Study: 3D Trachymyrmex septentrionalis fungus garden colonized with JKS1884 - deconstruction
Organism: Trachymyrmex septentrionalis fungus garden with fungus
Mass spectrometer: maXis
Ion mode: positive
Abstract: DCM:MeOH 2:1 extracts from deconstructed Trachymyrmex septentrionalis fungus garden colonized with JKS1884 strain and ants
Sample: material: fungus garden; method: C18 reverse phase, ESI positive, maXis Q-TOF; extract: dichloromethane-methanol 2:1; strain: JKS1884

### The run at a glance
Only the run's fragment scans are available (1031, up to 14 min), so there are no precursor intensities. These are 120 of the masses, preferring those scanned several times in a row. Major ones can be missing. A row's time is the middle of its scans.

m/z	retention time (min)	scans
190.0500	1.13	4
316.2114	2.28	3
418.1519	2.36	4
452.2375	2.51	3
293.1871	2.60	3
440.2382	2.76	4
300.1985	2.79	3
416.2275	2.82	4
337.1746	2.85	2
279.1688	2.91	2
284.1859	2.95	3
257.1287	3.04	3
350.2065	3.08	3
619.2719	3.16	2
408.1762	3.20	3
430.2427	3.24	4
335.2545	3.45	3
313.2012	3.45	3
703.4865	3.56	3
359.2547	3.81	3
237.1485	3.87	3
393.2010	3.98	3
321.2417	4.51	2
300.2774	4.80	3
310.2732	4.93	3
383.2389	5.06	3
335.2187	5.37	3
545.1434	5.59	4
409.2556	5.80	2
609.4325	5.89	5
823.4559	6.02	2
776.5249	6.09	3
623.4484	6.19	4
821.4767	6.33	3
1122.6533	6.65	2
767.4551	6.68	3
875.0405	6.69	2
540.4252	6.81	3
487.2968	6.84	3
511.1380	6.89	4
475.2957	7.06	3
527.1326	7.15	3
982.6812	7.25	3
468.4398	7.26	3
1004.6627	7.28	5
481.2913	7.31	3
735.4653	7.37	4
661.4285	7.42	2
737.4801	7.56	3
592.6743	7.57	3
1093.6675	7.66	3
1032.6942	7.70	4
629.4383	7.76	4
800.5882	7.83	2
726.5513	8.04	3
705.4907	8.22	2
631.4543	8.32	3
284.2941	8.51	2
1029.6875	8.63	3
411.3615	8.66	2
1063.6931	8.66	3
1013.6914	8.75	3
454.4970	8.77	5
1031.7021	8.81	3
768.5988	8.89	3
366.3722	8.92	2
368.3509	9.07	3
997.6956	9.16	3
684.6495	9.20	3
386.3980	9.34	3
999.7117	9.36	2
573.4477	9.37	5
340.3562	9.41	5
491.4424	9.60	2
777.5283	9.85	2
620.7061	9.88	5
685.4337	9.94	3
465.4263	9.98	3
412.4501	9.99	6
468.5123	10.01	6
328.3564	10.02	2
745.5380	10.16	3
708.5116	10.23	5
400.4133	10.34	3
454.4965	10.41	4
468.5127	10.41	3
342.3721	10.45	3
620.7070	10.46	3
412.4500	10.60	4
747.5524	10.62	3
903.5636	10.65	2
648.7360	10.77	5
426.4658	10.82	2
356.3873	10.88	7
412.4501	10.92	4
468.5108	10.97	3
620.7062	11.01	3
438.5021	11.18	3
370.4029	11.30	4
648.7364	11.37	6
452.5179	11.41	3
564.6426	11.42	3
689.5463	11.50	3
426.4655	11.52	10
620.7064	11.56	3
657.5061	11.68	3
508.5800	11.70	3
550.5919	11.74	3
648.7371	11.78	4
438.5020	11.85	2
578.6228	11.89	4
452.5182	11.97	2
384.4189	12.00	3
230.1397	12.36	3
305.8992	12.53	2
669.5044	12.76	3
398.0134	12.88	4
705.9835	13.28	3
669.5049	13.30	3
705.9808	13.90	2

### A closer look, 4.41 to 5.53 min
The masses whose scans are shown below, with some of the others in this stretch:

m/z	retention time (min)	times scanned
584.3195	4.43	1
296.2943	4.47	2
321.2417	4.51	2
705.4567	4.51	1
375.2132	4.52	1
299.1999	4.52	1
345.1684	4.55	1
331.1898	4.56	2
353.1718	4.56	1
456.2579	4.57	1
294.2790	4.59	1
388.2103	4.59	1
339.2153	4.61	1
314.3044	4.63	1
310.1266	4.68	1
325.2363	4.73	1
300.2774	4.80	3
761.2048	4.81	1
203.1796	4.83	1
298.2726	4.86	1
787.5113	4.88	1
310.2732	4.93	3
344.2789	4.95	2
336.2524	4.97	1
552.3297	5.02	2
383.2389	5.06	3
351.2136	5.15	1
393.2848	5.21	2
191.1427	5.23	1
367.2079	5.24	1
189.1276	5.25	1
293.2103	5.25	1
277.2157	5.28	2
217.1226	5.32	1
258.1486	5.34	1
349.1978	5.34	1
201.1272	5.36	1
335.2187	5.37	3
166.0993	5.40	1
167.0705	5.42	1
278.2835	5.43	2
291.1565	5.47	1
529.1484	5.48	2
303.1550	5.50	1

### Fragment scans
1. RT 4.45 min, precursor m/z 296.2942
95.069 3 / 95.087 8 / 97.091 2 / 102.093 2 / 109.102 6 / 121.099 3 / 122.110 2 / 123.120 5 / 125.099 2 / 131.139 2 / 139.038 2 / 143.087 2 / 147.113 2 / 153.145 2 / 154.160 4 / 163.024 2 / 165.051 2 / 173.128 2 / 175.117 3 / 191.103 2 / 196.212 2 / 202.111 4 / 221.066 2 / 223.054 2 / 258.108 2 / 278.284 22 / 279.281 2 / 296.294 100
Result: Ion formula C19H38NO+; adduct and structure open.
Peak formulas, by exact mass:
  95.087 = C7H11+
  109.102 = C8H13+
  154.160 = C10H20N+
  278.284 = C19H36N+ loss of H2O
  296.294 = C19H38NO+ (precursor)

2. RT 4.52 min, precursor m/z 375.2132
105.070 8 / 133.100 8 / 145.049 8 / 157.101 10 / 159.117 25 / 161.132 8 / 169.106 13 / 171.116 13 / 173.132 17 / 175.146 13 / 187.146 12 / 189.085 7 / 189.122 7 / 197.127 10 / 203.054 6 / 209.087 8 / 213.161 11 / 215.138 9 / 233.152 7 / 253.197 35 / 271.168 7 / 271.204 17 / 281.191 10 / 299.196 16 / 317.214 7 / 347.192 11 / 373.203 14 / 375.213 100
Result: Ion formula C20H32NaO5+; adduct and structure open.
Peak formulas, by exact mass:
  105.070 = C8H9+
  145.049 = C6H9O4+
  157.101 = C12H13+
  159.117 = C12H15+
  161.132 = C12H17+
  173.132 = C13H17+
  233.152 = C13H22NaO2+
  253.197 = C19H25+
  271.204 = C17H28NaO+
  281.191 = C20H25O+
  375.213 = C20H32NaO5+ (precursor)

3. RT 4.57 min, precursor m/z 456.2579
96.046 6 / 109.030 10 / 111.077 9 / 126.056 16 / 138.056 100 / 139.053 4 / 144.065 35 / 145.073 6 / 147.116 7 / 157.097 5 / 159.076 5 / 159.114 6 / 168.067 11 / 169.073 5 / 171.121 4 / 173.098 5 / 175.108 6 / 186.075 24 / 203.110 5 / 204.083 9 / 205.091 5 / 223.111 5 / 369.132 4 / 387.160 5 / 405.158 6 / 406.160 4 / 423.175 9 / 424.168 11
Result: Ion formula C23H38NO8+; adduct and structure open.
Peak formulas, by exact mass:
  126.056 = C6H8NO2+
  138.056 = C7H8NO2+
  144.065 = C6H10NO3+

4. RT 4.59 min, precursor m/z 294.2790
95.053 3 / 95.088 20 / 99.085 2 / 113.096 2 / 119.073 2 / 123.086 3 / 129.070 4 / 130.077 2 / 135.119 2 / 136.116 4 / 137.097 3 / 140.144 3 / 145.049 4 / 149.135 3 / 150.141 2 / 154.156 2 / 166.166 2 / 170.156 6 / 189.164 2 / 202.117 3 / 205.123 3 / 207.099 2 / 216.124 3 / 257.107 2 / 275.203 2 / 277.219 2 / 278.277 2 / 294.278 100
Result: Best ion formula, uncertain: C19H36NO+.

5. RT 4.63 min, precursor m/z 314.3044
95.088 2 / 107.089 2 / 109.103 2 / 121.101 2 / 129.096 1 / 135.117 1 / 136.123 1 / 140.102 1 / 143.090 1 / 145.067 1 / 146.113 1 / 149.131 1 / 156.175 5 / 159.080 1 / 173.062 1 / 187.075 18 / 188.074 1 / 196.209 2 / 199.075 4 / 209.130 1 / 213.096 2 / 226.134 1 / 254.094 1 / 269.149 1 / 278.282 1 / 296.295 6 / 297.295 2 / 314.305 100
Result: Best ion formula, uncertain: C19H40NO2+.

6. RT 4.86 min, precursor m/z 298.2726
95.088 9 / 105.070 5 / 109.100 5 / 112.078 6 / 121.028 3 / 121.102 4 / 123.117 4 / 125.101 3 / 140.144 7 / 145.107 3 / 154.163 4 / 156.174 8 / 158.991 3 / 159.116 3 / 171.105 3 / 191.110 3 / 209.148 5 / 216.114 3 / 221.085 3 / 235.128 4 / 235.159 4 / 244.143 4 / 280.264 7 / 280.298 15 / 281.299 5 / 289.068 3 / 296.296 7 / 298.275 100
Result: Best ion formula, uncertain: C18H36NO2+.

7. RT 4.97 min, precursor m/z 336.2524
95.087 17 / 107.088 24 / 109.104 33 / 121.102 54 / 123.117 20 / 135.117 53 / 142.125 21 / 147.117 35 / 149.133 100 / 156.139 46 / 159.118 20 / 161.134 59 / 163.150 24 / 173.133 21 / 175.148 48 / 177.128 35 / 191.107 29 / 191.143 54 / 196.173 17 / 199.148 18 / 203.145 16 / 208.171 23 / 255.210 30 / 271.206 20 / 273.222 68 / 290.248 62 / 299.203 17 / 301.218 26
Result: C20H34NO3+; most likely C20H33NO3 as [M+H]+. No structure assigned.
Peak formulas, by exact mass:
  95.087 = C7H11+
  121.102 = C9H13+
  123.117 = C9H15+
  135.117 = C10H15+
  147.117 = C11H15+
  149.133 = C11H17+
  156.139 = C9H18NO+
  159.118 = C12H15+
  161.134 = C12H17+
  173.133 = C13H17+
  175.148 = C13H19+
  177.128 = C12H17O+
  191.107 = C12H15O2+
  191.143 = C13H19O+
  208.171 = C13H22NO+
  255.210 = C19H27+
  271.206 = C19H27O+
  273.222 = C19H29O+ loss of CH5NO2
  290.248 = C19H32NO+ loss of CH2O2
  301.218 = C20H29O2+ loss of H2O + NH3

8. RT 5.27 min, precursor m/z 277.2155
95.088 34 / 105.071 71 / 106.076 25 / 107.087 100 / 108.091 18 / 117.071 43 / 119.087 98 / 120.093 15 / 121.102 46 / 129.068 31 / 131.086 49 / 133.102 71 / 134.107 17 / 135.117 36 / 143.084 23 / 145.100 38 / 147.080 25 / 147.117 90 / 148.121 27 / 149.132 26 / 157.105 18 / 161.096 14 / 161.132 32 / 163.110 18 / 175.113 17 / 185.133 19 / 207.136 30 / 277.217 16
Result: Ion formula C18H29O2+; adduct and structure open.

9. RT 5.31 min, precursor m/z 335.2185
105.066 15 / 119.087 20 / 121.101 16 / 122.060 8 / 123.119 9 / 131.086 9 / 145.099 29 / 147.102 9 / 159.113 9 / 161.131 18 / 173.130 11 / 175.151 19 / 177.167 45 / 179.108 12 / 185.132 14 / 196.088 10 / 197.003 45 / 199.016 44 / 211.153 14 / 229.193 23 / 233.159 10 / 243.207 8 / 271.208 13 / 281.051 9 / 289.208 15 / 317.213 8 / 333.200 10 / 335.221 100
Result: Best ion formula, uncertain: C18H32NaO4+.

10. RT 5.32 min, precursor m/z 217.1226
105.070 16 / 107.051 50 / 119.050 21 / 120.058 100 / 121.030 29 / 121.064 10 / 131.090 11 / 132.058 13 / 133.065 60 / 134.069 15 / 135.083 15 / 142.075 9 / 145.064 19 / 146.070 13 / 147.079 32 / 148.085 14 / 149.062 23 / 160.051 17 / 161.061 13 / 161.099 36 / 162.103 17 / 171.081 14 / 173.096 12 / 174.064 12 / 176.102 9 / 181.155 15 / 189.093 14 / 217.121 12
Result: Best ion formula, uncertain: C14H17O2+. This scan alone may not settle the call.

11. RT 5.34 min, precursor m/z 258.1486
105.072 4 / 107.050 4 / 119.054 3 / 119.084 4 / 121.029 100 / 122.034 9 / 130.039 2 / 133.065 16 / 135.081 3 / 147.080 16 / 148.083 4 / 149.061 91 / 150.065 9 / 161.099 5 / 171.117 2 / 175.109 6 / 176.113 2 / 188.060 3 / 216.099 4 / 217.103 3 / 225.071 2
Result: Best ion formula, uncertain: C16H20NO2+.
Peak formulas, by exact mass:
  107.050 = C7H7O+
  121.029 = C7H5O2+
  133.065 = C9H9O+
  147.080 = C10H11O+

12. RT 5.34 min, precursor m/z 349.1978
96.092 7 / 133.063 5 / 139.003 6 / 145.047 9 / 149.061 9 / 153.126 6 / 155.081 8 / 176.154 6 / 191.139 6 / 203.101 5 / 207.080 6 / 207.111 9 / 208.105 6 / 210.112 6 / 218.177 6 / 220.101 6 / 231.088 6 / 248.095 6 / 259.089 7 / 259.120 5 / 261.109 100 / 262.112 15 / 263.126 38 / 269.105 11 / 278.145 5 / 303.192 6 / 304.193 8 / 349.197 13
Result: Best ion formula, uncertain: C18H30NaO5+. This ion alone may not settle the call.
Peak formulas, by exact mass:
  133.063 = C7H10NaO+
  145.047 = C4H10NaO4+
  153.126 = C8H18NaO+
  261.109 = C13H18NaO4+ loss of C5H12O
  263.126 = C13H20NaO4+ loss of C5H10O
  303.192 = C17H28NaO3+ loss of CH2O2
  349.197 = C18H30NaO5+ (precursor)

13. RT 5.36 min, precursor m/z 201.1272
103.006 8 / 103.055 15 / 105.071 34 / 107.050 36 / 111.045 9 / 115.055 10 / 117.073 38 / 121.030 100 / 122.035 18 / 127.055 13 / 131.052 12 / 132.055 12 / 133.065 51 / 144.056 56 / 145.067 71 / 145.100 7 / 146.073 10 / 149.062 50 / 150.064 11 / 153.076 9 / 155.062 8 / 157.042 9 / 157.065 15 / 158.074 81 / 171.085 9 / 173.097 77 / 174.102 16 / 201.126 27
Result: Best ion formula, uncertain: C14H17O+. This spectrum alone may not be enough to confirm it.

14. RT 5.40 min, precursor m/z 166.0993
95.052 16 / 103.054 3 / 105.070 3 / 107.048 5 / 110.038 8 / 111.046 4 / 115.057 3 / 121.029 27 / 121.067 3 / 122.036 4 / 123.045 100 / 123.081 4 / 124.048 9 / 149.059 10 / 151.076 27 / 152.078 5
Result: Small ions: 151.076 C9H11O2+, 123.045 C7H7O2+. No formula scored well. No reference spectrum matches.

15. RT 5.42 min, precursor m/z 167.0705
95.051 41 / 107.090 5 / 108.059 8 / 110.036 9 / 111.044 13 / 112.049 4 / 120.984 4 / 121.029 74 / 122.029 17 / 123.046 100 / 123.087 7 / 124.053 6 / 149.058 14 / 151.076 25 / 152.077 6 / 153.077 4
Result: Best ion formula, uncertain: C9H11O3+. Some main peaks are unassigned, so the spectrum may be mixed.

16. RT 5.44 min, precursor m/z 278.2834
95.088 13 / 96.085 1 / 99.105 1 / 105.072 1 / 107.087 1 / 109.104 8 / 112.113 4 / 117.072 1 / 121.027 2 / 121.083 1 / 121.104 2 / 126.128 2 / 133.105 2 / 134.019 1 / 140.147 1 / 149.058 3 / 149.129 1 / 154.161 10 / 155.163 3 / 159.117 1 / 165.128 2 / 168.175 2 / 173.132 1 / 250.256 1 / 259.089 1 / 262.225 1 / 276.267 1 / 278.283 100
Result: C19H36N+; most likely C19H35N as [M+H]+. No structure assigned.

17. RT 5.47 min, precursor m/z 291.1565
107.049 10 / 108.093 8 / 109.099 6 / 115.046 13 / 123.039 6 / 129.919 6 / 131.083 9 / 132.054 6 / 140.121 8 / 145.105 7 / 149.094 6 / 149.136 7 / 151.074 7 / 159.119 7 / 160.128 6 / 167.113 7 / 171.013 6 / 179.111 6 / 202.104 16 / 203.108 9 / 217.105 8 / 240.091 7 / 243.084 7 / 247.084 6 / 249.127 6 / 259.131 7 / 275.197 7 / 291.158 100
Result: Best ion formula, uncertain: C15H24NaO4+. This scan alone may not settle the call.

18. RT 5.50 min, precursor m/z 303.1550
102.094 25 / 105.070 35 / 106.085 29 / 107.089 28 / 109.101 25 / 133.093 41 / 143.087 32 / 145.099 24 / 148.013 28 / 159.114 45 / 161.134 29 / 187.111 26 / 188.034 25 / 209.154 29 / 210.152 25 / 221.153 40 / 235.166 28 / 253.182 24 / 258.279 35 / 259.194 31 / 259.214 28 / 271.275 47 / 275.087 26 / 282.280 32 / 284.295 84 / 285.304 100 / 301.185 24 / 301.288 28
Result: Best ion formula, uncertain: C16H24NaO4+. This scan alone may not settle the call.

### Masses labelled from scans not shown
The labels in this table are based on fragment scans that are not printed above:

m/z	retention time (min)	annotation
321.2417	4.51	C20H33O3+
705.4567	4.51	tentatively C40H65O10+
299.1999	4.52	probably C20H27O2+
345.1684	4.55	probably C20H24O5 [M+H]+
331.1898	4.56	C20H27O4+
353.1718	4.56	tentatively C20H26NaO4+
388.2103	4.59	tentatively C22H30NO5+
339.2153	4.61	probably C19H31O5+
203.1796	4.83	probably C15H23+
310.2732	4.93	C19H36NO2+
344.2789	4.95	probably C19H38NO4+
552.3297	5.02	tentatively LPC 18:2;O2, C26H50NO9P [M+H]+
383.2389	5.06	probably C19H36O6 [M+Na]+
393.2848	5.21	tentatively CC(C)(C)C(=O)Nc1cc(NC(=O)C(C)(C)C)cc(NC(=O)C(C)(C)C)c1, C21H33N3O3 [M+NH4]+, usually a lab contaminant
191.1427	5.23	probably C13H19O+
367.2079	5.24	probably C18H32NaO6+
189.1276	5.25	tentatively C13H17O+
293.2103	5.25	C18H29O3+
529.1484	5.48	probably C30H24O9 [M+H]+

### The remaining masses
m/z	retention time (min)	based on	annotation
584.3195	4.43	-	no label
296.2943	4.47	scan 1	C19H38NO+
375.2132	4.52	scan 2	C20H32NaO5+
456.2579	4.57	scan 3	C23H38NO8+
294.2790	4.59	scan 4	tentatively C19H36NO+
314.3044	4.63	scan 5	tentatively C19H40NO2+
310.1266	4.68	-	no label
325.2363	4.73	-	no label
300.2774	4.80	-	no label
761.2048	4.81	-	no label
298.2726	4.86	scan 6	tentatively C18H36NO2+
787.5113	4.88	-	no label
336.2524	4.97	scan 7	probably C20H33NO3 [M+H]+
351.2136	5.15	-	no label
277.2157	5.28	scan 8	probably C18H29O2+
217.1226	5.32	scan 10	tentatively C14H17O2+
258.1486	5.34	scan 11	tentatively C16H20NO2+
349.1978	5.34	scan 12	tentatively C18H30NaO5+
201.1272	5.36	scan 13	tentatively C14H17O+
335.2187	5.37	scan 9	tentatively C18H32NaO4+
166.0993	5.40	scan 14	no label
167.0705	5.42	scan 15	tentatively C9H11O3+ (the spectrum may be mixed)
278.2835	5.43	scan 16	probably C19H35N [M+H]+
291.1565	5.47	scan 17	tentatively C15H24NaO4+
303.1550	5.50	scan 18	tentatively C16H24NaO4+